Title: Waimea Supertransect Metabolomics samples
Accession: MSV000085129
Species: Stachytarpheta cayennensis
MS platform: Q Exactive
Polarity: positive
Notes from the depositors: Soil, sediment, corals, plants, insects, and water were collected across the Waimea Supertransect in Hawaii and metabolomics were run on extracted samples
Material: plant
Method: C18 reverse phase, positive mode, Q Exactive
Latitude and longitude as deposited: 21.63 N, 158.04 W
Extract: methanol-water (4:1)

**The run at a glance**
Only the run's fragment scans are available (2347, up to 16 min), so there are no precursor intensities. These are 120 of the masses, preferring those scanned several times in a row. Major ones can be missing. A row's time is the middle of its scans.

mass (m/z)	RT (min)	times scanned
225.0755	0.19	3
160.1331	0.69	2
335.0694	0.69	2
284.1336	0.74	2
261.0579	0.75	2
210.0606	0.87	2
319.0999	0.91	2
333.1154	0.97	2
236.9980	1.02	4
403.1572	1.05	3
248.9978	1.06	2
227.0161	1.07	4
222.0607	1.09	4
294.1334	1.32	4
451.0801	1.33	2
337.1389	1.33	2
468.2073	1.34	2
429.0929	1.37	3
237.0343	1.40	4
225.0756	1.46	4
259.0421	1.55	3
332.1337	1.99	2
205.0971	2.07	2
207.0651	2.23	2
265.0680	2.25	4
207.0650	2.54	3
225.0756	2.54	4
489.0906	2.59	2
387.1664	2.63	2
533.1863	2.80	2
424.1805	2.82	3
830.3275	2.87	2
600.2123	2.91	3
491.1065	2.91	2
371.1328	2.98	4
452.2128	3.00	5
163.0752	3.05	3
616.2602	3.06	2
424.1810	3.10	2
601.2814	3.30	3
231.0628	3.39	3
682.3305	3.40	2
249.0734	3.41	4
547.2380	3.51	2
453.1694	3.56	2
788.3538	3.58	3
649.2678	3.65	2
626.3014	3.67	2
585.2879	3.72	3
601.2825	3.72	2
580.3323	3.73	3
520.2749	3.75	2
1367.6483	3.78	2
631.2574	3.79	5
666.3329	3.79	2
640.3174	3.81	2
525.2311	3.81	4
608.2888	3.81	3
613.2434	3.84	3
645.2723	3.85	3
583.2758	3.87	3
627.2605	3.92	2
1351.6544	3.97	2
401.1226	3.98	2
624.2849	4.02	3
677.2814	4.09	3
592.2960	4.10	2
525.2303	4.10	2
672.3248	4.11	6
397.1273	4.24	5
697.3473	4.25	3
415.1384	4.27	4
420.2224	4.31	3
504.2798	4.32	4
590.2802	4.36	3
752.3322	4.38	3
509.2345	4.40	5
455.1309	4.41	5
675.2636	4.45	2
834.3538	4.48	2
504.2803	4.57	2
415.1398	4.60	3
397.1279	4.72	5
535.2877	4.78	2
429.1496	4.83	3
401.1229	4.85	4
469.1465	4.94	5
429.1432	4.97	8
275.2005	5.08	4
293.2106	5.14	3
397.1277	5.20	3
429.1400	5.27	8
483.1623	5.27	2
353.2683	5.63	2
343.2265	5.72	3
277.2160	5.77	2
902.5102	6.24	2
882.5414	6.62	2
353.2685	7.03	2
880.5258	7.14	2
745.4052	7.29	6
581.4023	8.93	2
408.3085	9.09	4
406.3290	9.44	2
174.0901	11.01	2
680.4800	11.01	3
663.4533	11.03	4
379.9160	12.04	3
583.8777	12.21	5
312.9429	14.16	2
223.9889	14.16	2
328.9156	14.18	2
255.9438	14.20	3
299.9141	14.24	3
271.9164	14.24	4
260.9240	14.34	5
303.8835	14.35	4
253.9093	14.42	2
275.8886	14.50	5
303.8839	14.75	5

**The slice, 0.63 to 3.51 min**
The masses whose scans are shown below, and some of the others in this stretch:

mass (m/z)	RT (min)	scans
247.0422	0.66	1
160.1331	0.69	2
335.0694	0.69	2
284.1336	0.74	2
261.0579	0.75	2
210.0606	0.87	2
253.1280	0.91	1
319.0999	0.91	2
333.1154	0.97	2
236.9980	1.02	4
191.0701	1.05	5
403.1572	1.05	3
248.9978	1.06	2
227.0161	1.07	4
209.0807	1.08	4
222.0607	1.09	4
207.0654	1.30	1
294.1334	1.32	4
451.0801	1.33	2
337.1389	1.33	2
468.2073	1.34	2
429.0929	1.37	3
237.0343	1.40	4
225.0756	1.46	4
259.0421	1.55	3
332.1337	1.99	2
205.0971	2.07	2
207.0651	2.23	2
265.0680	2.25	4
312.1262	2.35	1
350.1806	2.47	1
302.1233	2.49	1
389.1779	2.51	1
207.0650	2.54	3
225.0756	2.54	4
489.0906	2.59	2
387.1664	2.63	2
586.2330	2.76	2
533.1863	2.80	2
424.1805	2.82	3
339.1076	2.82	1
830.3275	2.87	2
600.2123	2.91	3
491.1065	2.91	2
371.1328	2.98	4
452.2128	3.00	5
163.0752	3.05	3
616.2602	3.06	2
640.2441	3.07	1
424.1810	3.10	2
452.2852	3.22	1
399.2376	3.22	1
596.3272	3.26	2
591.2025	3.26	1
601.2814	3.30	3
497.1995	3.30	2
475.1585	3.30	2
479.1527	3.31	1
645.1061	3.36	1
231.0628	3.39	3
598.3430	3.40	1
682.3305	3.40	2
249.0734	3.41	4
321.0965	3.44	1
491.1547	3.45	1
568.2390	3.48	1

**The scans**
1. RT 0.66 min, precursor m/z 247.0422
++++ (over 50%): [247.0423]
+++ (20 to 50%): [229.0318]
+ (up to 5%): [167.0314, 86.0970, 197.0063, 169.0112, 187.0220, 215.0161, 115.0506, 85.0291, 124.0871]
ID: Likely formula C7H12O8 ([M+Na]+, ion C7H12NaO8+).
Peak formulas, by exact mass:
- 167.0314: C6H8NaO4+ (CH4O4 lost)
- 229.0318: C7H10NaO7+ (H2O lost)
- 247.0423: C7H12NaO8+ precursor
Chance of each structure for C7H12O8 [M+Na]+:
- 2,3,4,5-tetrahydroxy-6-methoxy-6-oxohexanoic acid, COC(=O)C(O)C(O)C(O)C(O)C(=O)O (in silico) 0.06
- 3,4,5,6-tetrahydroxy-3-methoxyoxane-2-carboxylic acid, COC1(O)C(C(=O)O)OC(O)C(O)C1O 0.05
- none of these 0.89

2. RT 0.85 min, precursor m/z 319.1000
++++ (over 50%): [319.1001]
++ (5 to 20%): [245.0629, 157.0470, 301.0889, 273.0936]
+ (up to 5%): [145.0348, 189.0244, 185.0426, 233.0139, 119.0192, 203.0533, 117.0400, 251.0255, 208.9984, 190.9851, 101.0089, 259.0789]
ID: Likely formula C11H20O9 ([M+Na]+, ion C11H20NaO9+).
Peak formulas, by exact mass:
- 157.0470: C5H10NaO4+
- 185.0426: C6H10NaO5+
- 203.0533: C6H12NaO6+
- 245.0629: C8H14NaO7+ (C3H6O2 lost)
- 259.0789: C9H16NaO7+ (C2H4O2 lost)
- 301.0889: C11H18NaO8+ (H2O lost)
- 319.1001: C11H20NaO9+ precursor

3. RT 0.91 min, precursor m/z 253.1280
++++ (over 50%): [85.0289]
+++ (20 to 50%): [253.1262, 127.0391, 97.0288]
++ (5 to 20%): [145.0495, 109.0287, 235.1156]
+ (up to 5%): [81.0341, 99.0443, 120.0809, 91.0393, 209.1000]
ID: Likely formula C10H20O7 ([M+H]+, ion C10H21O7+).
Peak formulas, by exact mass:
- 81.0341: C5H5O+
- 85.0289: C4H5O2+
- 97.0288: C5H5O2+
- 99.0443: C5H7O2+
- 109.0287: C6H5O2+
- 127.0391: C6H7O3+
- 253.1262: C10H21O7+ precursor

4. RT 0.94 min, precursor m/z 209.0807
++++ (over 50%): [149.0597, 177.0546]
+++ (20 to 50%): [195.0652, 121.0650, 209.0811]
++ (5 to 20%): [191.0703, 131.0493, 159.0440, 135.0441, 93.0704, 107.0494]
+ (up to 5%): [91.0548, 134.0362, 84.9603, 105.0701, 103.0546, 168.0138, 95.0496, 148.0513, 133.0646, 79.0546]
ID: The ion is C11H13O4+. May be an in-source fragment.
Peak formulas, by exact mass:
- 91.0548: C7H7+
- 93.0704: C7H9+
- 107.0494: C7H7O+
- 121.0650: C8H9O+ (C3H4O3 lost)
- 131.0493: C9H7O+ (C2H6O3 lost)
- 135.0441: C8H7O2+ (C3H6O2 lost)
- 149.0597: C9H9O2+ (C2H4O2 lost)
- 159.0440: C10H7O2+
- 177.0546: C10H9O3+ (CH4O lost)
- 191.0703: C11H11O3+ (H2O lost)
- 195.0652: C10H11O4+ (CH2 lost)
- 209.0811: C11H13O4+ precursor

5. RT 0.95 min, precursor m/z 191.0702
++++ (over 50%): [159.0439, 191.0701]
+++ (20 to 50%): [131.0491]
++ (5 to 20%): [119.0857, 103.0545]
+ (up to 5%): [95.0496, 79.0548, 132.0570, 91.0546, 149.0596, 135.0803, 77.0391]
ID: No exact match. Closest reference: Sinapyl alcohol, COc1cc(C=CCO)cc(OC)c1O ([M+H-H2O]+ 193.0859), shifted by -2.0157 (-H2). That gives C11H11O3+. Treat the relationship as a lead only.
Peak formulas, by exact mass:
- 77.0391: C6H5+
- 79.0548: C6H7+
- 91.0546: C7H7+
- 95.0496: C6H7O+ (C5H4O2 lost)
- 103.0545: C8H7+ (C3H4O3 lost)
- 119.0857: C9H11+ (C2O3 lost)
- 131.0491: C9H7O+ (C2H4O2 lost)
- 135.0803: C9H11O+ (C2O2 lost)
- 149.0596: C9H9O2+ (C2H2O lost)
- 159.0439: C10H7O2+ (CH4O lost)
- 191.0701: C11H11O3+ precursor

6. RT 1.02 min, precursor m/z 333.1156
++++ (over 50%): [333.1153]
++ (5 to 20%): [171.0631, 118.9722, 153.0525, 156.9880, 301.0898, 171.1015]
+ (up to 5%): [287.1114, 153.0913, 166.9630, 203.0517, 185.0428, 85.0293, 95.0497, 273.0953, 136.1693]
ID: Likely formula C12H22O9 ([M+Na]+, ion C12H22NaO9+).
Peak formulas, by exact mass:
- 85.0293: C4H5O2+
- 95.0497: C6H7O+
- 153.0525: C6H10NaO3+
- 153.0913: C9H13O2+
- 171.0631: C6H12NaO4+
- 171.1015: C9H15O3+
- 185.0428: C6H10NaO5+
- 273.0953: C10H18NaO7+ (C2H4O2 lost)
- 287.1114: C11H20NaO7+ (CH2O2 lost)
- 301.0898: C11H18NaO8+ (CH4O lost)
- 333.1153: C12H22NaO9+ precursor

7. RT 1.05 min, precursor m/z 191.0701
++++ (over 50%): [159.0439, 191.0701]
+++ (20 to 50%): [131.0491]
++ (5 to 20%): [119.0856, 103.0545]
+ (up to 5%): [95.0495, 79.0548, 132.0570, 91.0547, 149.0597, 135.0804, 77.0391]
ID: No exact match. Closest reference: Sinapyl alcohol, COc1cc(C=CCO)cc(OC)c1O ([M+H-H2O]+ 193.0859), shifted by -2.0157 (-H2). Ion formula C11H11O3+. Treat the relationship as a lead only.
Peak formulas, by exact mass:
- 77.0391: C6H5+
- 79.0548: C6H7+
- 91.0547: C7H7+
- 95.0495: C6H7O+ (C5H4O2 lost)
- 103.0545: C8H7+ (C3H4O3 lost)
- 119.0856: C9H11+ (C2O3 lost)
- 131.0491: C9H7O+ (C2H4O2 lost)
- 135.0804: C9H11O+ (C2O2 lost)
- 149.0597: C9H9O2+ (C2H2O lost)
- 159.0439: C10H7O2+ (CH4O lost)
- 191.0701: C11H11O3+ precursor

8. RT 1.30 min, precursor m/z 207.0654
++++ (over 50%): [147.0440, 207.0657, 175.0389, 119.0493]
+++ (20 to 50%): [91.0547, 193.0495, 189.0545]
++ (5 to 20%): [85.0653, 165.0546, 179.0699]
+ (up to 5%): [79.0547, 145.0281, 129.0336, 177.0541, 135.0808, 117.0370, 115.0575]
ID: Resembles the [M+H-H2O]+ spectrum of Sinapyl alcohol (COc1cc(C=CCO)cc(OC)c1O, m/z 193.0859); the precursor differs by +O -H2. That gives C11H11O4+. The scaffold is a hypothesis.
Peak formulas, by exact mass:
- 79.0547: C6H7+
- 91.0547: C7H7+
- 119.0493: C8H7O+ (C3H4O3 lost)
- 129.0336: C9H5O+ (C2H6O3 lost)
- 135.0808: C9H11O+ (C2O3 lost)
- 145.0281: C9H5O2+ (C2H6O2 lost)
- 147.0440: C9H7O2+ (C2H4O2 lost)
- 165.0546: C9H9O3+ (C2H2O lost)
- 175.0389: C10H7O3+ (CH4O lost)
- 179.0699: C10H11O3+ (CO lost)
- 193.0495: C10H9O4+ (CH2 lost)
- 207.0657: C11H11O4+ precursor

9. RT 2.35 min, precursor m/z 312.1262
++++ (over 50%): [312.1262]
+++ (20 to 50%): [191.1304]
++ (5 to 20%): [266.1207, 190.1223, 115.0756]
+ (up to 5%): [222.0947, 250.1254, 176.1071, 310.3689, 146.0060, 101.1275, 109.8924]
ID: Formula only (level 4): C15H21NO4S, [M+H]+.
Peak formulas, by exact mass:
- 115.0756: C6H11O2+
- 176.1071: C11H14NO+
- 190.1223: C12H16NO+
- 191.1304: C12H17NO+•
- 222.0947: C12H16NOS+ (C3H6O3 lost)
- 250.1254: C14H20NOS+ (CH2O3 lost)
- 266.1207: C14H20NO2S+ (CH2O2 lost)
- 312.1262: C15H22NO4S+ precursor

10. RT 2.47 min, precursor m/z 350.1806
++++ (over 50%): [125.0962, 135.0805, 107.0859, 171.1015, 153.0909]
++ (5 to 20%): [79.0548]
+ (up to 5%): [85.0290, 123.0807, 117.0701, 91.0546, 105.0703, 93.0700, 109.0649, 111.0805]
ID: Level 3: related to the [M+NH4]+ ion of Deoxyloganic acid (Not validated), CC1CCC2C(C(=O)O)=COC(OC3OC(CO)C(O)C(O)C3O)C12, with -CO (-27.9949 Da). So [M+NH4]+ of C15H24O8. The scaffold is a hypothesis.
Peak formulas, by exact mass:
- 79.0548: C6H7+
- 91.0546: C7H7+
- 93.0700: C7H9+
- 105.0703: C8H9+
- 107.0859: C8H11+
- 109.0649: C7H9O+
- 111.0805: C7H11O+
- 117.0701: C9H9+
- 123.0807: C8H11O+
- 125.0962: C8H13O+
- 135.0805: C9H11O+
- 153.0909: C9H13O2+
- 171.1015: C9H15O3+

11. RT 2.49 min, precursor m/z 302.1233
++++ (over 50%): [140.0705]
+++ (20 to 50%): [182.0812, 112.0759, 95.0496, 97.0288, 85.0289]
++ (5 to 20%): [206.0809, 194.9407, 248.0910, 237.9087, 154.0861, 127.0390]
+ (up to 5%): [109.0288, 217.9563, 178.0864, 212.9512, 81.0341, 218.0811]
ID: Likely formula C13H19NO7 ([M+H]+, ion C13H20NO7+).
Peak formulas, by exact mass:
- 85.0289: C4H5O2+
- 95.0496: C6H7O+
- 97.0288: C5H5O2+
- 109.0288: C6H5O2+
- 112.0759: C6H10NO+
- 127.0390: C6H7O3+
- 140.0705: C7H10NO2+
- 154.0861: C8H12NO2+
- 182.0812: C9H12NO3+
- 206.0809: C11H12NO3+
- 248.0910: C13H14NO4+ (3 H2O lost)
Chance of each structure for C13H19NO7 [M+H]+:
- CCC1=C(C)C(=O)N(C2OC(CO)C(O)C(O)C2O)C1=O 0.18
- none of these 0.82

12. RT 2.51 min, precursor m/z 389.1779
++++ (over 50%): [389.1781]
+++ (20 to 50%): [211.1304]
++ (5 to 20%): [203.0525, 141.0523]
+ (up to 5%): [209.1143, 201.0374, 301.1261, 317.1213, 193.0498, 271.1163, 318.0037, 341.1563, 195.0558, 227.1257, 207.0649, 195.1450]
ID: Likely formula C16H30O9 ([M+Na]+, ion C16H30NaO9+).
Peak formulas, by exact mass:
- 141.0523: C5H10NaO3+
- 193.0498: C10H9O4+
- 201.0374: C6H10NaO6+
- 203.0525: C6H12NaO6+
- 209.1143: C10H18NaO3+
- 211.1304: C10H20NaO3+
- 271.1163: C11H20NaO6+
- 301.1261: C12H22NaO7+ (C4H8O2 lost)
- 317.1213: C12H22NaO8+ (C4H8O lost)
- 389.1781: C16H30NaO9+ precursor

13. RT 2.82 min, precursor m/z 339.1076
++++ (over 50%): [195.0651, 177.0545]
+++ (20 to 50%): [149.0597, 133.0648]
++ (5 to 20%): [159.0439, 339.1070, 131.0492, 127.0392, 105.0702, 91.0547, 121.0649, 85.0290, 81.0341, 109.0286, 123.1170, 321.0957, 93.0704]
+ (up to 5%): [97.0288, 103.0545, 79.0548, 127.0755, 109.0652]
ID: The ion is C16H19O8+.
Peak formulas, by exact mass:
- 79.0548: C6H7+
- 81.0341: C5H5O+
- 85.0290: C4H5O2+
- 91.0547: C7H7+
- 93.0704: C7H9+
- 97.0288: C5H5O2+
- 103.0545: C8H7+
- 105.0702: C8H9+
- 109.0286: C6H5O2+
- 121.0649: C8H9O+
- 123.1170: C9H15+
- 127.0392: C6H7O3+
- 127.0755: C7H11O2+
- 131.0492: C9H7O+
- 133.0648: C9H9O+
- 149.0597: C9H9O2+
- 159.0439: C10H7O2+
- 177.0545: C10H9O3+
- 195.0651: C10H11O4+
- 339.1070: C16H19O8+ precursor

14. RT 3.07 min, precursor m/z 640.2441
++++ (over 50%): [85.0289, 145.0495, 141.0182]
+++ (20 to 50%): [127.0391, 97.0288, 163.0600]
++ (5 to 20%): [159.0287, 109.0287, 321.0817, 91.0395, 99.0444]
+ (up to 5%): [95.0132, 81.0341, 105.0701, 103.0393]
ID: Likely formula C26H38O17 ([M+NH4]+, ion C26H42NO17+). Likely class: Organooxygen compounds.
Peak formulas, by exact mass:
- 85.0289: C4H5O2+
- 91.0395: C3H7O3+
- 97.0288: C5H5O2+
- 99.0444: C5H7O2+
- 109.0287: C6H5O2+
- 127.0391: C6H7O3+
- 141.0182: C6H5O4+
- 145.0495: C6H9O4+
- 159.0287: C6H7O5+
- 163.0600: C6H11O5+
- 321.0817: C12H17O10+

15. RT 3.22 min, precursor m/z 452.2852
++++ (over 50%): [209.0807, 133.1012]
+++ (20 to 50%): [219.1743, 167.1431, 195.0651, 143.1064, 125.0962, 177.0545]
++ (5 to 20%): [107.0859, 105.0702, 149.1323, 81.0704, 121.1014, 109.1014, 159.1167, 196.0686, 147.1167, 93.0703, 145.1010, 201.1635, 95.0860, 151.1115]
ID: Likely formula C21H38O9 ([M+NH4]+, ion C21H42NO9+).
Peak formulas, by exact mass:
- 81.0704: C6H9+
- 93.0703: C7H9+
- 95.0860: C7H11+
- 105.0702: C8H9+
- 107.0859: C8H11+
- 109.1014: C8H13+
- 121.1014: C9H13+
- 125.0962: C8H13O+
- 133.1012: C10H13+
- 143.1064: C8H15O2+
- 145.1010: C11H13+
- 147.1167: C11H15+
- 149.1323: C11H17+
- 151.1115: C10H15O+
- 159.1167: C12H15+
- 167.1431: C11H19O+
- 177.0545: C10H9O3+
- 195.0651: C10H11O4+
- 201.1635: C15H21+
- 209.0807: C11H13O4+
- 219.1743: C15H23O+

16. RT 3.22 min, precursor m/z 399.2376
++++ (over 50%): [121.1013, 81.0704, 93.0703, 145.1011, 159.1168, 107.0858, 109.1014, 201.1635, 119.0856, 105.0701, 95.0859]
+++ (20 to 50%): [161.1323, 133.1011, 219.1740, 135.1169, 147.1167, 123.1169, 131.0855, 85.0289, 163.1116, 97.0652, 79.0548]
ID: Elutes with scan 15, and the two masses fit one molecule, C21H38O9, as [M+NH4]+ there and [M+H-2H2O]+ here. So this ion is probably C21H35O7+.
Peak formulas, by exact mass:
- 79.0548: C6H7+
- 81.0704: C6H9+
- 85.0289: C4H5O2+
- 93.0703: C7H9+
- 95.0859: C7H11+
- 97.0652: C6H9O+
- 105.0701: C8H9+
- 107.0858: C8H11+
- 109.1014: C8H13+
- 119.0856: C9H11+
- 121.1013: C9H13+
- 123.1169: C9H15+
- 131.0855: C10H11+
- 133.1011: C10H13+
- 135.1169: C10H15+
- 145.1011: C11H13+
- 147.1167: C11H15+
- 159.1168: C12H15+
- 161.1323: C12H17+
- 163.1116: C11H15O+
- 201.1635: C15H21+
- 219.1740: C15H23O+

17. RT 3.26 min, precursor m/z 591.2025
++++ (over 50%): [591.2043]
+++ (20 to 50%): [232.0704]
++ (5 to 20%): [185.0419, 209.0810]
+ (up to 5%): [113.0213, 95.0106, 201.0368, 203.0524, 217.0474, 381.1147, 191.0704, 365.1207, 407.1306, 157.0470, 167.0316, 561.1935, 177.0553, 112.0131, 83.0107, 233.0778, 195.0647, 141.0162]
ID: Likely formula C27H36O13 ([M+Na]+, ion C27H36NaO13+).
Peak formulas, by exact mass:
- 83.0107: C2H4NaO2+
- 95.0106: C3H4NaO2+
- 113.0213: C3H6NaO3+
- 141.0162: C4H6NaO4+
- 157.0470: C5H10NaO4+
- 167.0316: C6H8NaO4+
- 177.0553: C10H9O3+
- 185.0419: C6H10NaO5+
- 191.0704: C11H11O3+
- 195.0647: C10H11O4+
- 201.0368: C6H10NaO6+
- 203.0524: C6H12NaO6+
- 209.0810: C11H13O4+
- 217.0474: C10H10NaO4+
- 232.0704: C11H13NaO4+•
- 233.0778: C11H14NaO4+
- 365.1207: C16H22NaO8+
- 407.1306: C18H24NaO9+
- 561.1935: C26H34NaO12+ (CH2O lost)
- 591.2043: C27H36NaO13+ precursor
Chance of each structure for C27H36O13 [M+Na]+:
- Citrusin B, COc1cc(C(O)C(CO)Oc2c(OC)cc(C=CCO)cc2OC)ccc1OC1OC(CO)C(O)C(O)C1O 0.06
- COc1cc(C(O)C(COC2OC(CO)C(O)C(O)C2O)Oc2c(OC)cc(C=CCO)cc2OC)ccc1O 0.05
- Guaiacylglycerol beta-sinapyl ether 7-O-glucoside, COc1cc(C(OC2OC(CO)C(O)C(O)C2O)C(CO)Oc2c(OC)cc(C=CCO)cc2OC)ccc1O 0.05
- none of these 0.84

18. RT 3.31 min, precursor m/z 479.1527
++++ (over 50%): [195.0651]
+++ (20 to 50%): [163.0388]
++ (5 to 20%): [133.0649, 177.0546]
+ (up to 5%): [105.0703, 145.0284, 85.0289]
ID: The ion is C23H27O11+.
Peak formulas, by exact mass:
- 133.0649: C9H9O+
- 163.0388: C9H7O3+
- 177.0546: C10H9O3+
- 195.0651: C10H11O4+

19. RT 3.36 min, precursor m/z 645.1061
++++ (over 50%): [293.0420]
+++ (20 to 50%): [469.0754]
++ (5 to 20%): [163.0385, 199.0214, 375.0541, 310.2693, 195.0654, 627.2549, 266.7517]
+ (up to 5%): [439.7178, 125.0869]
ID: Likely formula C27H26O17 ([M+Na]+, ion C27H26NaO17+).
Peak formulas, by exact mass:
- 163.0385: C9H7O3+
- 195.0654: C10H11O4+
- 199.0214: C6H8NaO6+
- 293.0420: C15H10NaO5+
- 375.0541: C12H16NaO12+
- 469.0754: C21H18NaO11+

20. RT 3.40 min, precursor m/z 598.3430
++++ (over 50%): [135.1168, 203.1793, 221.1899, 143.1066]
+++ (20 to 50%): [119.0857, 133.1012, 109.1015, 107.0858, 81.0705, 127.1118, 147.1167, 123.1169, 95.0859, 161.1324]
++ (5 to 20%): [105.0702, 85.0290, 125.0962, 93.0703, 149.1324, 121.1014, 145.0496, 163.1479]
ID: Likely formula C27H48O13 ([M+NH4]+, ion C27H52NO13+).
Peak formulas, by exact mass:
- 81.0705: C6H9+
- 85.0290: C4H5O2+
- 93.0703: C7H9+
- 95.0859: C7H11+
- 105.0702: C8H9+
- 107.0858: C8H11+
- 109.1015: C8H13+
- 119.0857: C9H11+
- 121.1014: C9H13+
- 123.1169: C9H15+
- 125.0962: C8H13O+
- 127.1118: C8H15O+
- 133.1012: C10H13+
- 135.1168: C10H15+
- 143.1066: C8H15O2+
- 145.0496: C6H9O4+
- 147.1167: C11H15+
- 149.1324: C11H17+
- 161.1324: C12H17+
- 163.1479: C12H19+
- 203.1793: C15H23+
- 221.1899: C15H25O+

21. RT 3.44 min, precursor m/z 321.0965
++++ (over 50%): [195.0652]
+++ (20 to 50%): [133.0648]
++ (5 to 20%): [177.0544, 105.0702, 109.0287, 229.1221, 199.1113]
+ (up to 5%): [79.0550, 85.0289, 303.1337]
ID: The ion is C16H17O7+.
Peak formulas, by exact mass:
- 105.0702: C8H9+
- 109.0287: C6H5O2+
- 133.0648: C9H9O+
- 177.0544: C10H9O3+
- 195.0652: C10H11O4+
- 199.1113: C14H15O+

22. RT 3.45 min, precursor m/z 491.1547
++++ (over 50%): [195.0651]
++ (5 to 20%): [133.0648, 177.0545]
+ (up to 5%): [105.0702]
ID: Tentative composition C24H27O11+.
Peak formulas, by exact mass:
- 133.0648: C9H9O+
- 177.0545: C10H9O3+
- 195.0651: C10H11O4+

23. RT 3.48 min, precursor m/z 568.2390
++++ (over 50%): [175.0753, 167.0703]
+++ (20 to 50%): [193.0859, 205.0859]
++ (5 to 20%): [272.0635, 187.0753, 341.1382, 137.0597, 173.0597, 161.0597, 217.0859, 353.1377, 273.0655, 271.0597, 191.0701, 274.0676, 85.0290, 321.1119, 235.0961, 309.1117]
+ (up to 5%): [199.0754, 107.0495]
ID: Likely formula C27H34O12 ([M+NH4]+, ion C27H38NO12+). Likely class: Lignan glycosides.
Peak formulas, by exact mass:
- 85.0290: C4H5O2+
- 107.0495: C7H7O+
- 137.0597: C8H9O2+
- 161.0597: C10H9O2+
- 167.0703: C9H11O3+
- 173.0597: C11H9O2+
- 175.0753: C11H11O2+
- 187.0753: C12H11O2+
- 191.0701: C11H11O3+
- 193.0859: C11H13O3+
- 199.0754: C13H11O2+
- 205.0859: C12H13O3+
- 217.0859: C13H13O3+
- 235.0961: C13H15O4+
- 271.0597: C15H11O5+
- 309.1117: C19H17O4+
- 341.1382: C20H21O5+
Chance of each structure for C27H34O12 [M+NH4]+:
- Eucommin A, COc1cc(C2OCC3C(c4cc(OC)c(OC5OC(CO)C(O)C(O)C5O)c(OC)c4)OCC23)ccc1O 0.10
- Isoeucommin A, COc1cc(C2OCC3C(c4cc(OC)c(O)c(OC)c4)OCC23)ccc1OC1OC(CO)C(O)C(O)C1O 0.09
- none of these 0.81

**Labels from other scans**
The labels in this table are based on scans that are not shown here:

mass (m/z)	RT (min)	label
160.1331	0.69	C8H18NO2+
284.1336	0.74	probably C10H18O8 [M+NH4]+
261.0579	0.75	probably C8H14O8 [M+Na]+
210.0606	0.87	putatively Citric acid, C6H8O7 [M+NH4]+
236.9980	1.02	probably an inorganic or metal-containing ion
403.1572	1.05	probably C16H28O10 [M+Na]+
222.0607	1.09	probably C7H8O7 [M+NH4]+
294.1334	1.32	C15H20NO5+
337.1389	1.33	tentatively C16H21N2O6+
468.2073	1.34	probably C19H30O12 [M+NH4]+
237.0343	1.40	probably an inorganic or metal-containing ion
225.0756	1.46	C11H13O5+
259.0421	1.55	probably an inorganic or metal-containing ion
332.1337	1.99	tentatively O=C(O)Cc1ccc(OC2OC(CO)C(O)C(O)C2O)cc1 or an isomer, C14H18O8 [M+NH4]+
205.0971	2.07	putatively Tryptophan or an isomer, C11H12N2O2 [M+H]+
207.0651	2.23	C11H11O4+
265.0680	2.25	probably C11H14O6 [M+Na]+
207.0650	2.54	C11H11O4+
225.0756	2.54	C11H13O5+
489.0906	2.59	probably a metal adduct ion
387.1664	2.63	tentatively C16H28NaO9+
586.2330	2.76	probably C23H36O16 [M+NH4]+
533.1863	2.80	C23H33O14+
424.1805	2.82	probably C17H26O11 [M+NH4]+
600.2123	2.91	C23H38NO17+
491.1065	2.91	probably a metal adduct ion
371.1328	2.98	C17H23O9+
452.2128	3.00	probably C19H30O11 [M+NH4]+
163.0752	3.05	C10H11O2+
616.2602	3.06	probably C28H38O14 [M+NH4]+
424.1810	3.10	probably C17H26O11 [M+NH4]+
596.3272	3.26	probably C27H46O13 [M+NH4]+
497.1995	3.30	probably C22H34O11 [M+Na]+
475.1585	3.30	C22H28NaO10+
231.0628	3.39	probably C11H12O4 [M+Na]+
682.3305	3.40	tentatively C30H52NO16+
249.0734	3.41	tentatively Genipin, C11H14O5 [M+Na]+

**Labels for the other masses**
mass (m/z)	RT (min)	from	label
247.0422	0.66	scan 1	probably C7H12O8 [M+Na]+
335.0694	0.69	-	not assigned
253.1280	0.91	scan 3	probably C10H20O7 [M+H]+
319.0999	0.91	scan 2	probably C11H20O9 [M+Na]+
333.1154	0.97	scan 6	probably C12H22O9 [M+Na]+
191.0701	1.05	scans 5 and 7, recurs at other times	C11H11O3+ (perhaps background, or a peak's tail)
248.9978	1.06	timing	probably [M+2Na-H]+ of the molecule that gives 222.0607 (C7H8O7)
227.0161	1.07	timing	probably [M+Na]+ of the molecule that gives 222.0607 (C7H8O7)
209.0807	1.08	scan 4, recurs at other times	C11H13O4+ (perhaps background, or a peak's tail)
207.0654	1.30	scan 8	C11H11O4+
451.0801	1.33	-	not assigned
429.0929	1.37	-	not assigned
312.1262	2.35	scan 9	probably C15H21NO4S [M+H]+
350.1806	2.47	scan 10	probably C15H24O8 [M+NH4]+
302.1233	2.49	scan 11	probably C13H19NO7 [M+H]+
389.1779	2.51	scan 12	probably C16H30O9 [M+Na]+
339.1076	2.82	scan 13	C16H19O8+
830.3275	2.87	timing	probably [2M+NH4]+ of the molecule that gives 424.1805 (C17H26O11)
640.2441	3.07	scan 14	probably C26H38O17 [M+NH4]+
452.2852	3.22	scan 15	probably C21H38O9 [M+NH4]+
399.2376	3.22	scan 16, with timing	probably [M+H-2H2O]+ of the molecule that gives 452.2852 (C21H38O9)
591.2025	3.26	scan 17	probably C27H36O13 [M+Na]+
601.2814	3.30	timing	probably [M+Na]+ of the molecule that gives 596.3272 (C27H46O13)
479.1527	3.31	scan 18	C23H27O11+
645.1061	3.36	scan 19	probably C27H26O17 [M+Na]+
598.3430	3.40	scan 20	probably C27H48O13 [M+NH4]+
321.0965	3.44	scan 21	C16H17O7+
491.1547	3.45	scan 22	tentatively C24H27O11+
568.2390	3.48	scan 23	probably C27H34O12 [M+NH4]+

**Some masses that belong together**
- At 1.09 min, 3 masses probably come from one molecule, C7H8O7: 222.0607 [M+NH4]+, 227.0161 [M+Na]+ and 248.9978 [M+2Na-H]+.
- At 2.82 min, 2 masses probably come from one molecule, C17H26O11: 424.1805 [M+NH4]+ and 830.3275 [2M+NH4]+.
- At 3.22 min, 2 masses probably come from one molecule, C21H38O9: 452.2852 [M+NH4]+ and 399.2376 [M+H-2H2O]+.
- At 3.26 min, 2 masses probably come from one molecule, C27H46O13: 596.3272 [M+NH4]+ and 601.2814 [M+Na]+.